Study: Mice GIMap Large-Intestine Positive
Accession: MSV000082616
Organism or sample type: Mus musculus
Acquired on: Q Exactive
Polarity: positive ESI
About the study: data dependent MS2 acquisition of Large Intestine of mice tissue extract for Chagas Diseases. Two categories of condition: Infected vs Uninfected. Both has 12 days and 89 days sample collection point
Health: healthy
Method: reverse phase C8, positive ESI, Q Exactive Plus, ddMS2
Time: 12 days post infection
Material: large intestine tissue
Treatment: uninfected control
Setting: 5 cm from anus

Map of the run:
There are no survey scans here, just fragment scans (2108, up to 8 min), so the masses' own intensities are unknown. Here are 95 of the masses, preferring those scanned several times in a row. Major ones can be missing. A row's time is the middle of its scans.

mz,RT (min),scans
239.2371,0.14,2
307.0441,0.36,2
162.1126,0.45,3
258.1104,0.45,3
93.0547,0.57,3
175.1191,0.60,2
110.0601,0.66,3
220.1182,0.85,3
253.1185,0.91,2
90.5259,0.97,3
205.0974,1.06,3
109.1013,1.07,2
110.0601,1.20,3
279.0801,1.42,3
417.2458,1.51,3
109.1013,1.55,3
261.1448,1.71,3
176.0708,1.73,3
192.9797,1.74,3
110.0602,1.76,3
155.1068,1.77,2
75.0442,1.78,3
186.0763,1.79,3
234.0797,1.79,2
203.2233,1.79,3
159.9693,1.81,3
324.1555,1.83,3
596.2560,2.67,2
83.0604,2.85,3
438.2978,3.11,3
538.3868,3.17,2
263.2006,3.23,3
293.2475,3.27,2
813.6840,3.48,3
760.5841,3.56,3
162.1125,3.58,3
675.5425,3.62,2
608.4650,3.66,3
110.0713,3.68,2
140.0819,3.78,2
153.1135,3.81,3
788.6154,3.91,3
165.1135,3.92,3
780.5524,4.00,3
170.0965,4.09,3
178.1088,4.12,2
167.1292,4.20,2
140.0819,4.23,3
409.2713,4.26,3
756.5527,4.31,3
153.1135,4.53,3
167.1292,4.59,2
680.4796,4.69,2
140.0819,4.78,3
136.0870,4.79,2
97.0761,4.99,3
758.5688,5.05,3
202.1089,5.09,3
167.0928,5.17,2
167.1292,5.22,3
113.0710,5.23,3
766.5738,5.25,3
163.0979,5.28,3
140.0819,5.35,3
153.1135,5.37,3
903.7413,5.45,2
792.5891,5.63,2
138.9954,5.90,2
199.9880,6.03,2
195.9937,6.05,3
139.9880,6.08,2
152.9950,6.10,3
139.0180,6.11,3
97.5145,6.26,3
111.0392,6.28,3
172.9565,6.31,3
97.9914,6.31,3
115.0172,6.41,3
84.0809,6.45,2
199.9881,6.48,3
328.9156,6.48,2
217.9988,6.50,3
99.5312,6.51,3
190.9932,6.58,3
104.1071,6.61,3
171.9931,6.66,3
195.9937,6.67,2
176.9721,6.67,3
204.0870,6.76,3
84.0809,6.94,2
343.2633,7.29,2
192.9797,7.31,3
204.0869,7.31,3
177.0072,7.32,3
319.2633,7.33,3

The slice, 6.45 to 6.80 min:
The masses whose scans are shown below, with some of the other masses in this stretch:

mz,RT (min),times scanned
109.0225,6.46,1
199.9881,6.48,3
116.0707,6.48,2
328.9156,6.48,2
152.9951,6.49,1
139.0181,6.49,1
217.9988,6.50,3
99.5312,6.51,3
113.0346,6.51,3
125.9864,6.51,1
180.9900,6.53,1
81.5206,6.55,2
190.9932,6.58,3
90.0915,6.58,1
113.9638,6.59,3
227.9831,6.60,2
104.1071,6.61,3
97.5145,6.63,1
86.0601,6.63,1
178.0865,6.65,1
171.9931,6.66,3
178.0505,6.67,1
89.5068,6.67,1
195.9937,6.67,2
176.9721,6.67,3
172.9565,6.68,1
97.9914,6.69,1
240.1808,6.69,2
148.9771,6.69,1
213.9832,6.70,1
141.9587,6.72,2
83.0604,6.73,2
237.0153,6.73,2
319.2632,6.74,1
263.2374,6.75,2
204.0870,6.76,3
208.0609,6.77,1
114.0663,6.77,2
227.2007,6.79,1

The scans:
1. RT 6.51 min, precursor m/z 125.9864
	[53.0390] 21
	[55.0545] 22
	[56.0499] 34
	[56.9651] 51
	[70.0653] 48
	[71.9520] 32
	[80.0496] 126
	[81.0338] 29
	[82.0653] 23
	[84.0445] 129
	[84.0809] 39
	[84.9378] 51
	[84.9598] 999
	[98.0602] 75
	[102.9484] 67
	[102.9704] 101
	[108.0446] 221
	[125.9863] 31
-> Likely calcium adduct ion: CaC3H4NO2+.

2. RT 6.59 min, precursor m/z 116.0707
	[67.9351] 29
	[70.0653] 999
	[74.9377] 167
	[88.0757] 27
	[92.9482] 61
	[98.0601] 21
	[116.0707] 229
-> [M+H]+ of C5H9NO2; best candidate, uncertain: Proline, O=C(O)C1CCCN1.
Peak formulas, by exact mass:
116.0707: C5H10NO2+ (precursor)
70.0653: C4H8N+ loss of CH2O2
Structure candidates for C5H9NO2 [M+H]+, most likely first:
Proline, O=C(O)C1CCCN1, p=0.64
2-(prop-1-enylamino)acetic acid, CC=CNCC(=O)O, p=0.03
other, p=0.33

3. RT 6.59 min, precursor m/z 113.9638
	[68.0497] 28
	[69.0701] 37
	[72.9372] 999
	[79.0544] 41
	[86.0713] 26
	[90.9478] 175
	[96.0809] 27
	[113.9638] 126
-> Likely iron adduct ion: FeC2H4NO+.

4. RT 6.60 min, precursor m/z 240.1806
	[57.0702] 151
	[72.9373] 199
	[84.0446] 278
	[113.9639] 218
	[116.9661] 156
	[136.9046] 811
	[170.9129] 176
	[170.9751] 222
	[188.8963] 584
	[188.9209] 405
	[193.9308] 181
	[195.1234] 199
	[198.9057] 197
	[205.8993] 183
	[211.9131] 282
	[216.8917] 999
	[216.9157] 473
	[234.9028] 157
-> Tentative composition C10H26NO5+. Some main peaks are unassigned, so the spectrum may be mixed.

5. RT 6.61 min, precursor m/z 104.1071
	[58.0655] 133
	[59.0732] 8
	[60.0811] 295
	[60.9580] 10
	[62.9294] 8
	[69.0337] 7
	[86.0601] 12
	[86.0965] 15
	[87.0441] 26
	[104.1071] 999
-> [M]+ of C5H14NO; a weak lead is Choline, C[N+](C)(C)CCO or something close to it. Likely class: Organonitrogen compounds.
Peak formulas, by exact mass:
104.1071: C5H14NO+ (precursor)
86.0965: C5H12N+ loss of H2O
60.0811: C3H10N+ loss of C2H4O
58.0655: C3H8N+ loss of C2H6O
Structure candidates for C5H14NO [M]+, most likely first:
Choline, C[N+](C)(C)CCO, p=0.46
other, p=0.54

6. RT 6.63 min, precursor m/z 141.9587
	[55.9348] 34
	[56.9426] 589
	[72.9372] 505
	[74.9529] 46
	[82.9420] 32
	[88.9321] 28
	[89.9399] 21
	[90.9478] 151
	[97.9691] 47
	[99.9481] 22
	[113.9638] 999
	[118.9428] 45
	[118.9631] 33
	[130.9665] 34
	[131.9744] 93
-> Reads as inorganic or metal-containing ion.

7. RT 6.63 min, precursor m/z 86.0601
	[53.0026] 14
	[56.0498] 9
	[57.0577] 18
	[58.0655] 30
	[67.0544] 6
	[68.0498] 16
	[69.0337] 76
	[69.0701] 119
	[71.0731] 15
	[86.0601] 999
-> C4H8NO+; most likely C4H7NO as [M+H]+. No structure assigned.

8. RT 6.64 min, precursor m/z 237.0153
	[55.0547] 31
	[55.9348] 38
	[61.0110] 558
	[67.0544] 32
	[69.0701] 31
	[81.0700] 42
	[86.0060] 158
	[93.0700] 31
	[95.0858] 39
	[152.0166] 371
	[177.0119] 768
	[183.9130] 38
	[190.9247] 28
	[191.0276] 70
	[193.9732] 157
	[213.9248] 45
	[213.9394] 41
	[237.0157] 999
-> [M+H]+ of C10H8N2OS2; best candidate, uncertain: 2-(4,5-dihydro-1,3-thiazol-2-yl)-1,3-benzothiazol-6-ol, Oc1ccc2nc(C3=NCCS3)sc2c1.
Peak formulas, by exact mass:
237.0157: C10H9N2OS2+ (precursor)
191.0276: C9H7N2OS+ loss of CH2S
177.0119: C8H5N2OS+ loss of C2H4S
152.0166: C7H6NOS+ loss of C3H3NS
86.0060: C3H4NS+
61.0110: C2H5S+
Structure candidates for C10H8N2OS2 [M+H]+, most likely first:
2-(4,5-dihydro-1,3-thiazol-2-yl)-1,3-benzothiazol-6-ol, Oc1ccc2nc(C3=NCCS3)sc2c1, p=0.52
2-(4,5-dihydro-1,3-thiazol-2-yl)-1,2-benzothiazol-3-one, O=c1c2ccccc2sn1C1=NCCS1, p=0.04
2-(4,5-dihydro-1,3-thiazol-2-yl)-1,3-benzothiazol-4-ol, Oc1cccc2sc(C3=NCCS3)nc12, p=0.04
other, p=0.40

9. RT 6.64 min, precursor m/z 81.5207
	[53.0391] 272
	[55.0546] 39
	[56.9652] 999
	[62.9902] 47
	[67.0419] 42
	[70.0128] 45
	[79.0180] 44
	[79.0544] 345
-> No confident match or formula.

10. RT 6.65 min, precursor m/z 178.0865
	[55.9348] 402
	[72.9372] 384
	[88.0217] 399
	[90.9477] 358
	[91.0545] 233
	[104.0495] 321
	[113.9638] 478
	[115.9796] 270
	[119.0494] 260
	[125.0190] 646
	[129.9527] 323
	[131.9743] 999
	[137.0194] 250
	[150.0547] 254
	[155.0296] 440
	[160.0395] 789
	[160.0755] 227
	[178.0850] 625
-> Tentative composition C10H12NO2+. This spectrum alone may not be enough to confirm it. Some main peaks are unassigned, so the spectrum may be mixed.

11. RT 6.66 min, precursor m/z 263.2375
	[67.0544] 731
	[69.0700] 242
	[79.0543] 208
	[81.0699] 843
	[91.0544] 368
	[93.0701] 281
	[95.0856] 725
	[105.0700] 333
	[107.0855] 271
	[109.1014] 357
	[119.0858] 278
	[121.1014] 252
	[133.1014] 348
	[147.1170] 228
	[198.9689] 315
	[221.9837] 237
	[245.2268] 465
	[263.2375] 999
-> The ion is C18H31O+. Likely class: Fatty Acyls.
Peak formulas, by exact mass:
263.2375: C18H31O+ (precursor)
245.2268: C18H29+ loss of H2O
147.1170: C11H15+
133.1014: C10H13+
121.1014: C9H13+
119.0858: C9H11+
109.1014: C8H13+
107.0855: C8H11+
105.0700: C8H9+
95.0856: C7H11+
93.0701: C7H9+
91.0544: C7H7+
81.0699: C6H9+
79.0543: C6H7+
69.0700: C5H9+
67.0544: C5H7+

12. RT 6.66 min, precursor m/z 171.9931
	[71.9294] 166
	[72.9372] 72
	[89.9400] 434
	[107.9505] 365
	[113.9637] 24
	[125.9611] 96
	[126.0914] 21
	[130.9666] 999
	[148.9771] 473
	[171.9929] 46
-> Reads as inorganic or metal-containing ion.

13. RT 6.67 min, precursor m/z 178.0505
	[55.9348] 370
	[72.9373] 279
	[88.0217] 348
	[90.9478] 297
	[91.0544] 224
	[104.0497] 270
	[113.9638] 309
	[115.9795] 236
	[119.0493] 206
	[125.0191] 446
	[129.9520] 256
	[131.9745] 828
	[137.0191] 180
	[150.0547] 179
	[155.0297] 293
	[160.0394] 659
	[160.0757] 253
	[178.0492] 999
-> Tentative composition C9H8NO3+. Some main peaks are unassigned, so the spectrum may be mixed.

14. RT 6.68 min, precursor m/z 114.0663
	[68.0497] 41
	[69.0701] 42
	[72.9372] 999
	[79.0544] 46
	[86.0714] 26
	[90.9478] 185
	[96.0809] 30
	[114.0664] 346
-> Tentative composition C4H8N3O+. Some main peaks are unassigned, so the spectrum may be mixed.

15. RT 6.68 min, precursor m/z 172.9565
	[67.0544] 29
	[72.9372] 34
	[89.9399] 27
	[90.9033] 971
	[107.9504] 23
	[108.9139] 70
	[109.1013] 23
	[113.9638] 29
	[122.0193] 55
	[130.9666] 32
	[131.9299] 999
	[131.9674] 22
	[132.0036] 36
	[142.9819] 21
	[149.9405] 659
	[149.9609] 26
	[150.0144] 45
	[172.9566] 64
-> Reads as inorganic or metal-containing ion.

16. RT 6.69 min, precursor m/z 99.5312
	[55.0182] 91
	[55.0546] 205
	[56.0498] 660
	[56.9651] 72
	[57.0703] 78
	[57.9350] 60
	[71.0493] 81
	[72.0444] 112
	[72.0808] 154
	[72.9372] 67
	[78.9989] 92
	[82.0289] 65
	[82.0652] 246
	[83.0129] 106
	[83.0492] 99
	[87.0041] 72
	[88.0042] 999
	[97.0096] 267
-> Not annotated.

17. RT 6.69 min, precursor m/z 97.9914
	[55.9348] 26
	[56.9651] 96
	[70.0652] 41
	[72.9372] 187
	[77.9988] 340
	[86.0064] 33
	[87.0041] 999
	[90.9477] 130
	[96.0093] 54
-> Likely magnesium adduct ion: MgC2H4NS+.

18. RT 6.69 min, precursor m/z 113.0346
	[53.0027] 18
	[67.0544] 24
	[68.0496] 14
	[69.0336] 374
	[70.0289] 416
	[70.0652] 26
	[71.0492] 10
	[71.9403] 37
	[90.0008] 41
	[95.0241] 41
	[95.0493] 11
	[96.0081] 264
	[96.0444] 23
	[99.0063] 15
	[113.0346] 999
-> [M+H]+ of C4H4N2O2; a weak lead is Uracil, O=c1cc[nH]c(=O)[nH]1 or something close to it. Likely class: Diazines.
Peak formulas, by exact mass:
113.0346: C4H5N2O2+ (precursor)
96.0081: C4H2NO2+ loss of NH3
95.0241: C4H3N2O+ loss of H2O
70.0289: C3H4NO+ loss of HNCO
53.0027: C3HO+ loss of CH4N2O
Structure candidates for C4H4N2O2 [M+H]+, most likely first:
Uracil, O=c1cc[nH]c(=O)[nH]1, p=0.40
other, p=0.60

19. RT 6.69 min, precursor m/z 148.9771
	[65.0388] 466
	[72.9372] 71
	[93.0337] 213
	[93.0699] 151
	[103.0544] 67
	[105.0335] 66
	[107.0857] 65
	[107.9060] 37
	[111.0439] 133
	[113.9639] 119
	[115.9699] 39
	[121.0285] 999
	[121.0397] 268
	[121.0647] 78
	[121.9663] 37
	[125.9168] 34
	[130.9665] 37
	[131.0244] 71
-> No annotation.

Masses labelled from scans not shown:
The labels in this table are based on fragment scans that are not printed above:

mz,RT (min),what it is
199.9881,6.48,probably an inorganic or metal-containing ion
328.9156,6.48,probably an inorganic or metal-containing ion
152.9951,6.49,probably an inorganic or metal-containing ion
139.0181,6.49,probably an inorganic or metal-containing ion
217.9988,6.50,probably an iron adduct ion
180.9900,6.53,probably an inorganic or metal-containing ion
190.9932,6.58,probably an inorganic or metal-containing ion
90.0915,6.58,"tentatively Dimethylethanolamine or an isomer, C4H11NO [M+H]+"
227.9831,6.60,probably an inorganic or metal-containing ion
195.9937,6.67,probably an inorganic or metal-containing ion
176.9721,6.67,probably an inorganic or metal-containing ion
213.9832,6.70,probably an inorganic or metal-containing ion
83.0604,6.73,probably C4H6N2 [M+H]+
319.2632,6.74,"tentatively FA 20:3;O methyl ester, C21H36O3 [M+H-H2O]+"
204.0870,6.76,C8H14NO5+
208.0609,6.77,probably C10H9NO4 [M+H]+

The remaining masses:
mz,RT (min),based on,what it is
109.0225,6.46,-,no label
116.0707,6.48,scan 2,"tentatively Proline, C5H9NO2 [M+H]+"
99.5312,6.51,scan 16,no label
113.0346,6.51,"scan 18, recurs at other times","tentatively Uracil or an isomer, C4H4N2O2 [M+H]+ (perhaps background, or a peak's tail)"
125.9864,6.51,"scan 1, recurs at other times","probably a calcium adduct ion (perhaps background, or a peak's tail)"
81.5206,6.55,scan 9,no label
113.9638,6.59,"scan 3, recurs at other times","probably an iron adduct ion (perhaps background, or a peak's tail)"
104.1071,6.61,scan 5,"tentatively Choline or an isomer, C5H14NO [M]+"
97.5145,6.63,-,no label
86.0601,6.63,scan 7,probably C4H7NO [M+H]+
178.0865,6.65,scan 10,tentatively C10H12NO2+ (the spectrum may be mixed)
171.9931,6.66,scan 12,probably an inorganic or metal-containing ion
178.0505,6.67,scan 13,tentatively C9H8NO3+ (the spectrum may be mixed)
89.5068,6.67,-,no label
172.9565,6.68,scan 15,probably an inorganic or metal-containing ion
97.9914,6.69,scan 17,probably a magnesium adduct ion
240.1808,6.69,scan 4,tentatively C10H26NO5+ (the spectrum may be mixed)
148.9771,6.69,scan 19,no label
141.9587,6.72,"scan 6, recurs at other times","probably an inorganic or metal-containing ion (perhaps background, or a peak's tail)"
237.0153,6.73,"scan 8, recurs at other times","tentatively 2-(4,5-dihydro-1,3-thiazol-2-yl)-1,3-benzothiazol-6-ol, C10H8N2OS2 [M+H]+ (perhaps background, or a peak's tail)"
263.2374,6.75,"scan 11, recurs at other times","C18H31O+ (perhaps background, or a peak's tail)"
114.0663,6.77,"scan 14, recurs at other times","tentatively C4H8N3O+ (the spectrum may be mixed) (perhaps background, or a peak's tail)"
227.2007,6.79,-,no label